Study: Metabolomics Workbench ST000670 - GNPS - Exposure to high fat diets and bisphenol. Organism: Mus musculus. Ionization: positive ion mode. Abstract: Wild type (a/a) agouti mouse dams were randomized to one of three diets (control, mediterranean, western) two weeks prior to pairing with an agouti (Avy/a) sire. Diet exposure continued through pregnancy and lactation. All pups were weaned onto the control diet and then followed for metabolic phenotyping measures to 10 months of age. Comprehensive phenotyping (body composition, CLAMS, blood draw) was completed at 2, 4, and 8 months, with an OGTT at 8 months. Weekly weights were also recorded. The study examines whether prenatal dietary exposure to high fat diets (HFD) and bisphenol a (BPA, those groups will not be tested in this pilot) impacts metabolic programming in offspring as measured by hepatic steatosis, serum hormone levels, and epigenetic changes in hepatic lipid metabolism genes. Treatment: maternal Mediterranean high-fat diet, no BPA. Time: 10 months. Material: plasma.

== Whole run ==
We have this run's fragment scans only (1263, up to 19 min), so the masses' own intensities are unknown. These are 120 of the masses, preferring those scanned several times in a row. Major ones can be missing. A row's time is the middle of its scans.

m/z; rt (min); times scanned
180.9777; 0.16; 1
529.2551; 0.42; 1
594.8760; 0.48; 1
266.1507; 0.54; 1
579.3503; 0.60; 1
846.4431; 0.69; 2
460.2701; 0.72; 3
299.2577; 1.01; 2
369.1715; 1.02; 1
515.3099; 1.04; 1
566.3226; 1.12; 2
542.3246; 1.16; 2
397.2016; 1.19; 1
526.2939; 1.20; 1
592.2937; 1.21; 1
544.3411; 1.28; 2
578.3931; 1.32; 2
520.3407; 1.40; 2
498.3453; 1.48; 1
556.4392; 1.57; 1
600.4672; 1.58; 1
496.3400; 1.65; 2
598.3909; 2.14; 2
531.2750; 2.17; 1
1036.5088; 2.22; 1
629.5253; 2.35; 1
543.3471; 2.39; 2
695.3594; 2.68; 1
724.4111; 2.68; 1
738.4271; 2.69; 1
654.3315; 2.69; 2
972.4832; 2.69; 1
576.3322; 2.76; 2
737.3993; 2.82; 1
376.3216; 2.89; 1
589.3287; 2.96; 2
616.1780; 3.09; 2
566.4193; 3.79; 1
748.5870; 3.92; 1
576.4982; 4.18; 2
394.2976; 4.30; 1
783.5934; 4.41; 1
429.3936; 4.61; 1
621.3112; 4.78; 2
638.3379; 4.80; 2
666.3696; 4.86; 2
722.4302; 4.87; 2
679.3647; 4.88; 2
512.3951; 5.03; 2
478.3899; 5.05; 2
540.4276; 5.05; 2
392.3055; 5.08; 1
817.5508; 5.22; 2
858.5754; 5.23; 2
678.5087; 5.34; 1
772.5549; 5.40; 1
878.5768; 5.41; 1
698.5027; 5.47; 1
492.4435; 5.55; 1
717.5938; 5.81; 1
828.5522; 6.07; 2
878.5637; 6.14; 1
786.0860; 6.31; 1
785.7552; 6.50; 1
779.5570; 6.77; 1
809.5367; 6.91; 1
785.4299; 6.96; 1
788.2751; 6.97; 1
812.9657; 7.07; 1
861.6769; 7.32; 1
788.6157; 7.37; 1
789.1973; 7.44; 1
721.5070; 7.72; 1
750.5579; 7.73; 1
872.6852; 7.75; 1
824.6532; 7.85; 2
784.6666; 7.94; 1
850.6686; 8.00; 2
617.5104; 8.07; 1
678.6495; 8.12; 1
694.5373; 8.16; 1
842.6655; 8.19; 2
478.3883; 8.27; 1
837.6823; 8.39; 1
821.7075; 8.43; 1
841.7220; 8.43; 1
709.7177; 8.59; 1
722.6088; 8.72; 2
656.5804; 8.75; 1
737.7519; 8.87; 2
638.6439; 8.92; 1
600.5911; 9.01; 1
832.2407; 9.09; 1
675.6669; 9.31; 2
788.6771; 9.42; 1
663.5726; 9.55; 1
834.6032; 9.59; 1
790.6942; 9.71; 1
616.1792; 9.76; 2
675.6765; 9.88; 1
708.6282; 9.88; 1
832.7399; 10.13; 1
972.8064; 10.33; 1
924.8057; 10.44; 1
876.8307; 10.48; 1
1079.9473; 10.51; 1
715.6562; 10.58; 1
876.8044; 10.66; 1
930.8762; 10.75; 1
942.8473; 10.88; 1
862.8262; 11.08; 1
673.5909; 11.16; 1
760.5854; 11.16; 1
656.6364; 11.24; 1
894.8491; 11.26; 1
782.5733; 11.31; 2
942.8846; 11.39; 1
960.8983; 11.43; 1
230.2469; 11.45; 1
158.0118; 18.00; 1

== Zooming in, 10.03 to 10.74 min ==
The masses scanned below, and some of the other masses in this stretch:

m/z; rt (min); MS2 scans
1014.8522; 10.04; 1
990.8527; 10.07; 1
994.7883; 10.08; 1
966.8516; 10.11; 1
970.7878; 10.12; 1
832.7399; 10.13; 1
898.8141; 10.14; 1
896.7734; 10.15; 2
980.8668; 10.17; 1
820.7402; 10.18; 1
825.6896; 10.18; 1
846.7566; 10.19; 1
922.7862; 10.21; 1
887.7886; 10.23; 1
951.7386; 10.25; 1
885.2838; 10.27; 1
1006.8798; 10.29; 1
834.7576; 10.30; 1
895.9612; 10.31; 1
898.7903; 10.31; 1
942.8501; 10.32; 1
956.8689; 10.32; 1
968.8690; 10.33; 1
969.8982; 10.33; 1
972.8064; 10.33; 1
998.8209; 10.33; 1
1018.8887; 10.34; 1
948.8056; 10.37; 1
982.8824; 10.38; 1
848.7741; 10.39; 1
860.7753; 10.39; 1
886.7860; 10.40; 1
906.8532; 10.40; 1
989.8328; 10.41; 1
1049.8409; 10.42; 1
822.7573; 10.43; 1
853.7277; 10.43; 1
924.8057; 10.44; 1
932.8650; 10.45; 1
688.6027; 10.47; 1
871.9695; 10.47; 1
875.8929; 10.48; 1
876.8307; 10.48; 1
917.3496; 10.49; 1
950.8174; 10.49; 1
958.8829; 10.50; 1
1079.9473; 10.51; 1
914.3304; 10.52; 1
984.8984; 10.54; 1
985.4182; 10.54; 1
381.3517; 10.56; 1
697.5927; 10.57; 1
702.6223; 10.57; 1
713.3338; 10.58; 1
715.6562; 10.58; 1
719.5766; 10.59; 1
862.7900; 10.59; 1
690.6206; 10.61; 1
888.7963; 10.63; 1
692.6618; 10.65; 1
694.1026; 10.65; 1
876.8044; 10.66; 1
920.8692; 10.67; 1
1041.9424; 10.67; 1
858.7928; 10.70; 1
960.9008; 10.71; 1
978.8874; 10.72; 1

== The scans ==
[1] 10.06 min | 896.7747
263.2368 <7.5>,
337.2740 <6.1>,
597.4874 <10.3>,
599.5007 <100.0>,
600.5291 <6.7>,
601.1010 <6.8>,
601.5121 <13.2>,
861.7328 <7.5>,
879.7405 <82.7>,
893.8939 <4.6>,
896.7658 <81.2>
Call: triacylglycerol; TG 54:6; C57H98O6; [M+NH4]+.
Fragment ions:
263.2368 C18H31O+
337.2740 C21H37O3+
597.4874 C39H65O4+
599.5007 C39H67O4+
861.7328 C57H97O5+ (H2O + NH3 lost)
879.7405 C57H99O6+ (NH3 lost)
896.7658 C57H102NO6+ (precursor)

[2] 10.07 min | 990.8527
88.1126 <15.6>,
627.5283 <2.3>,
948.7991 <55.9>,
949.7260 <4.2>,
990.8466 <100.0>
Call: Precursor loses C3H6 to 948.7991. Small ions: 88.1126 C5H14N+.

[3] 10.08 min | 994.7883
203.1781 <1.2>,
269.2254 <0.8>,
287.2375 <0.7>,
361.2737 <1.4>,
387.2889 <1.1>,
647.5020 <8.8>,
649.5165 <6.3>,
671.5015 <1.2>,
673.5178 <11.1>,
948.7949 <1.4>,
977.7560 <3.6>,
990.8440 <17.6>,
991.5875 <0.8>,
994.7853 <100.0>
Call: triacylglycerol; TG 62:13; C65H100O6; [M+NH4]+. Sum composition; the individual chains are not resolved.
Fragment ions:
203.1781 C15H23+
269.2254 C20H29+
287.2375 C20H31O+
361.2737 C23H37O3+
387.2889 C25H39O3+
647.5020 C43H67O4+
649.5165 C43H69O4+
671.5015 C45H67O4+
673.5178 C45H69O4+
977.7560 C65H101O6+ (NH3 lost)
994.7853 C65H104NO6+ (precursor)

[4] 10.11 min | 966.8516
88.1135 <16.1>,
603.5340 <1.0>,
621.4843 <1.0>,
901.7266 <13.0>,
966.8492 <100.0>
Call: Ion formula probably C62H112NO6+. A better scan would help confirm this.

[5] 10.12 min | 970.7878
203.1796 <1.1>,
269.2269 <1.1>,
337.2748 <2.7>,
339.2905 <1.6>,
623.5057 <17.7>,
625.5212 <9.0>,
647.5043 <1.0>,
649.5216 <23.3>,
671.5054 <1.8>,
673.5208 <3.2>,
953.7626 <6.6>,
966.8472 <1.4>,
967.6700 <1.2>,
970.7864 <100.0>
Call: [M+NH4]+ of TG 60:11, C63H100O6 (rule-based lipid annotation).
Fragment ions:
203.1796 C15H23+
269.2269 C20H29+
337.2748 C21H37O3+
339.2905 C21H39O3+
623.5057 C41H67O4+
625.5212 C41H69O4+
647.5043 C43H67O4+
649.5216 C43H69O4+
671.5054 C45H67O4+
673.5208 C45H69O4+
953.7626 C63H101O6+ (NH3 lost)
970.7864 C63H104NO6+ (precursor)

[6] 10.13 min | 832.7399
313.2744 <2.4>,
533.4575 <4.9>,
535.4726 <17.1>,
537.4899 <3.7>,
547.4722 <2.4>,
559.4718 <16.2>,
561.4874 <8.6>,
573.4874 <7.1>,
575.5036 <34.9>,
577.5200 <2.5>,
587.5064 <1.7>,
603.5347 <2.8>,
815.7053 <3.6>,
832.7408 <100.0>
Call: Level 3: TG 49:3 | C52H94O6 | [M+NH4]+.
Fragment ions:
313.2744 C19H37O3+
533.4575 C34H61O4+
535.4726 C34H63O4+
537.4899 C34H65O4+
547.4722 C35H63O4+
559.4718 C36H63O4+
561.4874 C36H65O4+
573.4874 C37H65O4+
575.5036 C37H67O4+
577.5200 C37H69O4+
587.5064 C38H67O4+
603.5347 C39H71O4+
832.7408 C52H98NO6+ (precursor)

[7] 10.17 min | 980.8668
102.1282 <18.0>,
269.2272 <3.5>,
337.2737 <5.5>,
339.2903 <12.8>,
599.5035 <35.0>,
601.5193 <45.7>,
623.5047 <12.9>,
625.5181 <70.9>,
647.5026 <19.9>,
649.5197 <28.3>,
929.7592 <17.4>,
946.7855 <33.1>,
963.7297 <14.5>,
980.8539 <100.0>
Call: Ion formula probably C63H114NO6+.
Fragment ions:
269.2272 C20H29+
337.2737 C21H37O3+
339.2903 C21H39O3+
599.5035 C39H67O4+
601.5193 C39H69O4+
623.5047 C41H67O4+
625.5181 C41H69O4+
980.8539 C63H114NO6+ (precursor)

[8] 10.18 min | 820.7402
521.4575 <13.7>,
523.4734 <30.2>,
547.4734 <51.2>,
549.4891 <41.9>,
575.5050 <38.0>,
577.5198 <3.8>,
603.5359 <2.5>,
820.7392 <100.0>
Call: [M+NH4]+ of TG 48:2, C51H94O6 (rule-based lipid annotation).
Fragment ions:
521.4575 C33H61O4+
523.4734 C33H63O4+
547.4734 C35H63O4+
549.4891 C35H65O4+
575.5050 C37H67O4+
577.5198 C37H69O4+
603.5359 C39H71O4+
820.7392 C51H98NO6+ (precursor)

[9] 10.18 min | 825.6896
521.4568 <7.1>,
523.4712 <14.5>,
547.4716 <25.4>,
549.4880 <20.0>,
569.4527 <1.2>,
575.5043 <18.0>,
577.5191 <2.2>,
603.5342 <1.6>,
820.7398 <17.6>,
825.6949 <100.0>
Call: Appears at about the same time as scan 8, and together they fit one molecule, C51H94O6, as [M+NH4]+ there and [M+Na]+ here. That would make the ion C51H94NaO6+.
Fragment ions:
569.4527 C35H62NaO4+
825.6949 C51H94NaO6+ (precursor)

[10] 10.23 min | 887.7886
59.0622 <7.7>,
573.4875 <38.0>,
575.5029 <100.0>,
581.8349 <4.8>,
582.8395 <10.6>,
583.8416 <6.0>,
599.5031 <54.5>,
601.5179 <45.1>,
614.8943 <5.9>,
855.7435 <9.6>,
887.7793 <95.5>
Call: Ion formula probably C55H103N2O6+. Another ion of the same compound would help confirm this.

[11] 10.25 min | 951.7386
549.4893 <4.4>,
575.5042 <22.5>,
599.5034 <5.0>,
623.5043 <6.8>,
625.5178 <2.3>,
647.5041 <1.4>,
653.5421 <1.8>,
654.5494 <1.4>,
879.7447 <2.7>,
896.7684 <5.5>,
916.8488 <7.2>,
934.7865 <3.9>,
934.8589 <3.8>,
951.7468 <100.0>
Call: Ion formula probably C61H100NaO6+.

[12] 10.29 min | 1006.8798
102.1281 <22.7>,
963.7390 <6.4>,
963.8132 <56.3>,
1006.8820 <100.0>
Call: Ion formula probably C65H116NO6+. A better scan would help confirm this.

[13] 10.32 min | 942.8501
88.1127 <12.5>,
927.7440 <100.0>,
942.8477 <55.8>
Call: Ion formula probably C60H112NO6+. A better scan would help confirm this. Some main peaks are unassigned, so the spectrum may be mixed.

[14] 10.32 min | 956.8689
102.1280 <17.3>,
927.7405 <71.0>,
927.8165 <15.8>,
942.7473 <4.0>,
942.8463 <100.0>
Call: Ion formula probably C61H114NO6+.
Fragment ions:
942.8463 C60H112NO6+ (CH2 lost)

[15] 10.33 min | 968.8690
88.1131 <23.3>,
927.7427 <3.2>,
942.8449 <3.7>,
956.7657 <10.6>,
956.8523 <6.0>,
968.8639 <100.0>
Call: Ion formula probably C62H114NO6+.
Fragment ions:
942.8449 C60H112NO6+ (C2H2 lost)
968.8639 C62H114NO6+ (precursor)

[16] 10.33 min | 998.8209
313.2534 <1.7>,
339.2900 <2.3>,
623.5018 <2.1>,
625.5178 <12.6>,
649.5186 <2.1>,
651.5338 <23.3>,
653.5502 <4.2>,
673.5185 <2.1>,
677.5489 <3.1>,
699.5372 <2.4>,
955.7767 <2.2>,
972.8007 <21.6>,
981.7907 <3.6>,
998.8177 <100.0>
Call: The ion is C65H108NO6+. Likely class: Glycerolipids.
Fragment ions:
313.2534 C22H33O+
339.2900 C21H39O3+
623.5018 C41H67O4+
625.5178 C41H69O4+
649.5186 C43H69O4+
651.5338 C43H71O4+
653.5502 C43H73O4+
673.5185 C45H69O4+
677.5489 C45H73O4+
699.5372 C47H71O4+
955.7767 C63H103O6+ (C2H5N lost)
972.8007 C63H106NO6+ (C2H2 lost)
981.7907 C65H105O6+ (NH3 lost)
998.8177 C65H108NO6+ (precursor)

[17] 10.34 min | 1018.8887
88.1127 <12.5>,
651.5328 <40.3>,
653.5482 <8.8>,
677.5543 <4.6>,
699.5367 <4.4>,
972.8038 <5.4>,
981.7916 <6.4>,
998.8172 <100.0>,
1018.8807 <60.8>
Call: Ion formula probably C66H116NO6+. A better scan would help confirm this.

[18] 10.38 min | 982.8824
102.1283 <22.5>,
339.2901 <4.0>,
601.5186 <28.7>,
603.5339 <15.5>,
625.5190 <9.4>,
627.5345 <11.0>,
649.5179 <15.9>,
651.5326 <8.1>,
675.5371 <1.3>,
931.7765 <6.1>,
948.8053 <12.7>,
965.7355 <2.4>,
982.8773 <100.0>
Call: The ion is C63H116NO6+.
Fragment ions:
339.2901 C21H39O3+
601.5186 C39H69O4+
603.5339 C39H71O4+
625.5190 C41H69O4+
627.5345 C41H71O4+
982.8773 C63H116NO6+ (precursor)

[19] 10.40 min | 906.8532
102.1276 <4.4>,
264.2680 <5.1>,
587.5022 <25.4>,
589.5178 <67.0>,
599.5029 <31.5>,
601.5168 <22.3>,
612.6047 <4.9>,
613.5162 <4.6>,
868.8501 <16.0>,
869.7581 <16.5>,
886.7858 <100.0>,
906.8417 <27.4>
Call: Ion formula probably C57H112NO6+. Some main peaks are unassigned, so the spectrum may be mixed.

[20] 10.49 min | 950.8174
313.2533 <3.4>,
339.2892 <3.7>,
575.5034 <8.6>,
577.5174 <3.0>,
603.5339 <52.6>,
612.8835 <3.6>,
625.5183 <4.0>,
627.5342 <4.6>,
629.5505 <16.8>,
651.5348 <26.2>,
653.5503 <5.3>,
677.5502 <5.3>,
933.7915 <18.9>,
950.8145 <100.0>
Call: Lipid: TG 58:7 (C61H104O6, [M+NH4]+).
Fragment ions:
313.2533 C22H33O+
339.2892 C21H39O3+
575.5034 C37H67O4+
577.5174 C37H69O4+
603.5339 C39H71O4+
625.5183 C41H69O4+
627.5342 C41H71O4+
629.5505 C41H73O4+
651.5348 C43H71O4+
653.5503 C43H73O4+
677.5502 C45H73O4+
933.7915 C61H105O6+ (NH3 lost)
950.8145 C61H108NO6+ (precursor)

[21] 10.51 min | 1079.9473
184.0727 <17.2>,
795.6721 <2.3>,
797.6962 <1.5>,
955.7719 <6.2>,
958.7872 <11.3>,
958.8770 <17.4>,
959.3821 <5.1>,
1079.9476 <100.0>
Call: Ion formula probably C65H128N2O7P+.

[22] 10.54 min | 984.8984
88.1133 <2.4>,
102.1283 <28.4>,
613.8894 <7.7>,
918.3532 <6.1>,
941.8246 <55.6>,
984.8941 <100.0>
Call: Ion formula probably C63H118NO6+. A better scan would help confirm this.

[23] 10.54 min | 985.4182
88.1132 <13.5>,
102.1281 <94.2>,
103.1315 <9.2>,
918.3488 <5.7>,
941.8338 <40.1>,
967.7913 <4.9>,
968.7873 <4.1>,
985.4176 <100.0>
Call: Small ions: 102.1281 C6H16N+, 88.1132 C5H14N+.

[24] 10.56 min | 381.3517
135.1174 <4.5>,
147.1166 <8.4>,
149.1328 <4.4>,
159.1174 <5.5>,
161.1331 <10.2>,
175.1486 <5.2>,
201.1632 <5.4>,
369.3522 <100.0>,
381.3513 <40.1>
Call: Ion formula probably C28H45+.
Fragment ions:
135.1174 C10H15+
147.1166 C11H15+
149.1328 C11H17+
159.1174 C12H15+
161.1331 C12H17+
175.1486 C13H19+
201.1632 C15H21+
381.3513 C28H45+ (precursor)

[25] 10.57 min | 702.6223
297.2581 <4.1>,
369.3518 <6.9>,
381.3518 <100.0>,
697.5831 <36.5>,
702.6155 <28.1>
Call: [M+NH4]+ of C48H76O2; probably SE 28:2/20:4, CCC=CCC=CCC=CCC=CCCCCCCC(=O)OC1CCC2(C)C(=CCC3C2CCC2(C)C(C(C)C=CC(C)C(C)C)CCC32)C1 or a near isomer.
Fragment ions:
297.2581 C22H33+
369.3518 C27H45+
381.3518 C28H45+
702.6155 C48H80NO2+ (precursor)

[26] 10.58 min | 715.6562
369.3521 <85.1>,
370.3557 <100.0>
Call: Tentative formulas, best first: C42H87N2O6+, score 0.48.

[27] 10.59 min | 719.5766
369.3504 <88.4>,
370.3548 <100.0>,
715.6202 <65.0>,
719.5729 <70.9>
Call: Likely the lipid CE 22:6 (C49H76O2, [M+Na]+).

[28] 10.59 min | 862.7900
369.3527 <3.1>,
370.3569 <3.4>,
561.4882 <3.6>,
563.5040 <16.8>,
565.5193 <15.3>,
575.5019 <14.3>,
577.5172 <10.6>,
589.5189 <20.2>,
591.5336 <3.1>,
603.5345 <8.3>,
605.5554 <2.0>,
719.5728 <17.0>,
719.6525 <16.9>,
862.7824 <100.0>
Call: Level 3: TG 51:2 | C54H100O6 | [M+NH4]+.
Fragment ions:
369.3527 C27H45+
561.4882 C36H65O4+
563.5040 C36H67O4+
565.5193 C36H69O4+
575.5019 C37H67O4+
577.5172 C37H69O4+
589.5189 C38H69O4+
591.5336 C38H71O4+
603.5345 C39H71O4+
605.5554 C39H73O4+
719.6525 C46H87O5+
862.7824 C54H104NO6+ (precursor)

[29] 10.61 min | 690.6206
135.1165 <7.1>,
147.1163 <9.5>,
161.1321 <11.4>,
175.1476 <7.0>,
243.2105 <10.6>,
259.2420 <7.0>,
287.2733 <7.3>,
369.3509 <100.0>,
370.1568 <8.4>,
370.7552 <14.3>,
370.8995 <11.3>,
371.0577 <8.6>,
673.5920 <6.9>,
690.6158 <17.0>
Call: CE 20:4, C47H76O2, [M+NH4]+; cholesteryl ester by its class-specific fragments.
Fragment ions:
135.1165 C10H15+
147.1163 C11H15+
161.1321 C12H17+
175.1476 C13H19+
243.2105 C18H27+
259.2420 C19H31+
287.2733 C21H35+
369.3509 C27H45+
673.5920 C47H77O2+ (NH3 lost)
690.6158 C47H80NO2+ (precursor)

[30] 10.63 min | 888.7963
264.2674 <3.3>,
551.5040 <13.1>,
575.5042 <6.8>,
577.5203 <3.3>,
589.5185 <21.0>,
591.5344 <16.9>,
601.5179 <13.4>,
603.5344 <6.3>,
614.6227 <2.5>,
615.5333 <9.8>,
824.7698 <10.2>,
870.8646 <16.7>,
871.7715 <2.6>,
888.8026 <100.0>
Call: The ion is C56H106NO6+. Likely class: Glycerolipids.
Fragment ions:
264.2674 C18H34N+
551.5040 C35H67O4+
575.5042 C37H67O4+
577.5203 C37H69O4+
589.5185 C38H69O4+
591.5344 C38H71O4+
601.5179 C39H69O4+
603.5344 C39H71O4+
614.6227 C42H80NO+
615.5333 C40H71O4+
824.7698 C51H102NO6+ (C5H4 lost)
871.7715 C56H103O6+ (NH3 lost)
888.8026 C56H106NO6+ (precursor)

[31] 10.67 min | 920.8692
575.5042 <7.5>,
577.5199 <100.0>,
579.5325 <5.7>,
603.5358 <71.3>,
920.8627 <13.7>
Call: Ion C58H114NO6+, likely [M+NH4]+ of C58H110O6; structure open.
Fragment ions:
577.5199 C37H69O4+
579.5325 C37H71O4+
920.8627 C58H114NO6+ (precursor)

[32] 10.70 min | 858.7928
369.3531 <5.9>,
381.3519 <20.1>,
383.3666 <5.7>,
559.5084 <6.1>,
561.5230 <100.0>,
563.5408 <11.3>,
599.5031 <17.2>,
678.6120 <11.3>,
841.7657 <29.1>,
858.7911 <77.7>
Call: Ion formula probably C55H104NO5+.
Fragment ions:
369.3531 C27H45+
381.3519 C28H45+
383.3666 C28H47+
559.5084 C37H67O3+
561.5230 C37H69O3+
563.5408 C37H71O3+
841.7657 C55H101O5+ (NH3 lost)
858.7911 C55H104NO5+ (precursor)

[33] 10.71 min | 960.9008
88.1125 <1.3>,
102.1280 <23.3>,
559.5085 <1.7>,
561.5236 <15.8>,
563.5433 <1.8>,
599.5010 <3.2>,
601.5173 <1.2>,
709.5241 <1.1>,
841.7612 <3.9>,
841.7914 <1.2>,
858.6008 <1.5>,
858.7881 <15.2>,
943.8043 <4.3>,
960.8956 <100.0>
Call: Ion formula probably C61H118NO6+.
Fragment ions:
559.5085 C37H67O3+
561.5236 C37H69O3+
563.5433 C37H71O3+
858.7881 C55H104NO5+
960.8956 C61H118NO6+ (precursor)

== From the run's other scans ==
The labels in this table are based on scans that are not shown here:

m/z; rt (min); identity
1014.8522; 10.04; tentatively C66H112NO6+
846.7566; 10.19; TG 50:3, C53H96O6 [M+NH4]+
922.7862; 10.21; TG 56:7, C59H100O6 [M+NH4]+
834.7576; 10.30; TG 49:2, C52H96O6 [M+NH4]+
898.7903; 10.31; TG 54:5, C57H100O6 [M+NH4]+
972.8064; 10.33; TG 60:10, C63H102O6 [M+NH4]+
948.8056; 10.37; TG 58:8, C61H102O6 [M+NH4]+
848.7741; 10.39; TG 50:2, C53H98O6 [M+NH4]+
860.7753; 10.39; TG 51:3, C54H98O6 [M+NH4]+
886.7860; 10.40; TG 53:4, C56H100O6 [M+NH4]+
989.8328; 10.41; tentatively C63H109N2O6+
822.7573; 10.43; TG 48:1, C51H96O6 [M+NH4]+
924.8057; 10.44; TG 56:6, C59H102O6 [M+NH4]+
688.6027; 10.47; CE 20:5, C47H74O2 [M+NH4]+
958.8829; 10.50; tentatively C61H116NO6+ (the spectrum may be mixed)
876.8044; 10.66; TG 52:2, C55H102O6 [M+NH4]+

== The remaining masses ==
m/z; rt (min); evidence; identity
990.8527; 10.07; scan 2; no label
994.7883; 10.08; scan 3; TG 62:13, C65H100O6 [M+NH4]+
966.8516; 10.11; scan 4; tentatively C62H112NO6+
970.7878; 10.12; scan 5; TG 60:11, C63H100O6 [M+NH4]+
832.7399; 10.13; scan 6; TG 49:3, C52H94O6 [M+NH4]+
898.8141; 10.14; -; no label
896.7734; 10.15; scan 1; TG 54:6, C57H98O6 [M+NH4]+
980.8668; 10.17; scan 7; tentatively C63H114NO6+
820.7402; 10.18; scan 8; TG 48:2, C51H94O6 [M+NH4]+
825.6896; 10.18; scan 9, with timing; probably [M+Na]+ of the molecule that gives 820.7402 (TG 48:2)
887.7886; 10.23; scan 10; tentatively C55H103N2O6+
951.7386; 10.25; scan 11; tentatively C61H100NaO6+
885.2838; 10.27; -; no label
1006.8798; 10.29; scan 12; tentatively C65H116NO6+
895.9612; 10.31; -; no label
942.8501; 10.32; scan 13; tentatively C60H112NO6+ (the spectrum may be mixed)
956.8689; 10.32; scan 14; tentatively C61H114NO6+
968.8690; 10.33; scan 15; tentatively C62H114NO6+
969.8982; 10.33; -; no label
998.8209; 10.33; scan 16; C65H108NO6+
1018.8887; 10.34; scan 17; tentatively C66H116NO6+
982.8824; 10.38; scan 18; C63H116NO6+
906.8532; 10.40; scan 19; tentatively C57H112NO6+ (the spectrum may be mixed)
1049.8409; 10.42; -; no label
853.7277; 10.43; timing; probably [M+Na]+ of the molecule that gives 848.7741 (TG 50:2)
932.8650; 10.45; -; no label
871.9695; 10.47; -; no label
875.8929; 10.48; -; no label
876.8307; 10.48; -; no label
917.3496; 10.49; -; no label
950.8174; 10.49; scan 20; TG 58:7, C61H104O6 [M+NH4]+
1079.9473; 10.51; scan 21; tentatively C65H128N2O7P+
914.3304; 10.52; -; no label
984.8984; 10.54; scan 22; tentatively C63H118NO6+
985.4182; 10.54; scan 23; no label
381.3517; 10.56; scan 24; tentatively C28H45+
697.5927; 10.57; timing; probably [M+H]+ of the molecule that gives 719.5766 (likely CE 22:6)
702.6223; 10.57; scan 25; likely SE 28:2/20:4 or an isomer, C48H76O2 [M+NH4]+
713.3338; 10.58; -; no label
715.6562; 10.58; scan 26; no label
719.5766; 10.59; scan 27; likely CE 22:6, C49H76O2 [M+Na]+
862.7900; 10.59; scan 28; TG 51:2, C54H100O6 [M+NH4]+
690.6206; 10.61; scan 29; CE 20:4, C47H76O2 [M+NH4]+
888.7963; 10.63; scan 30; C56H106NO6+
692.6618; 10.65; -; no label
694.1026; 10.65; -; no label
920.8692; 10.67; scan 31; probably C58H110O6 [M+NH4]+
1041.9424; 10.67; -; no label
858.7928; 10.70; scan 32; tentatively C55H104NO5+
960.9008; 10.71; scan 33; tentatively C61H118NO6+
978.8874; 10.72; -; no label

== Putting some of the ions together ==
- At 10.18 min, 2 masses probably come from one molecule, TG 48:2 (C51H94O6): 820.7402 [M+NH4]+ and 825.6896 [M+Na]+.
- At 10.39 min, 2 masses probably come from one molecule, TG 50:2 (C53H98O6): 848.7741 [M+NH4]+ and 853.7277 [M+Na]+.
- At 10.59 min, 2 masses probably come from one molecule, likely CE 22:6 (C49H76O2): 719.5766 [M+Na]+ and 697.5927 [M+H]+.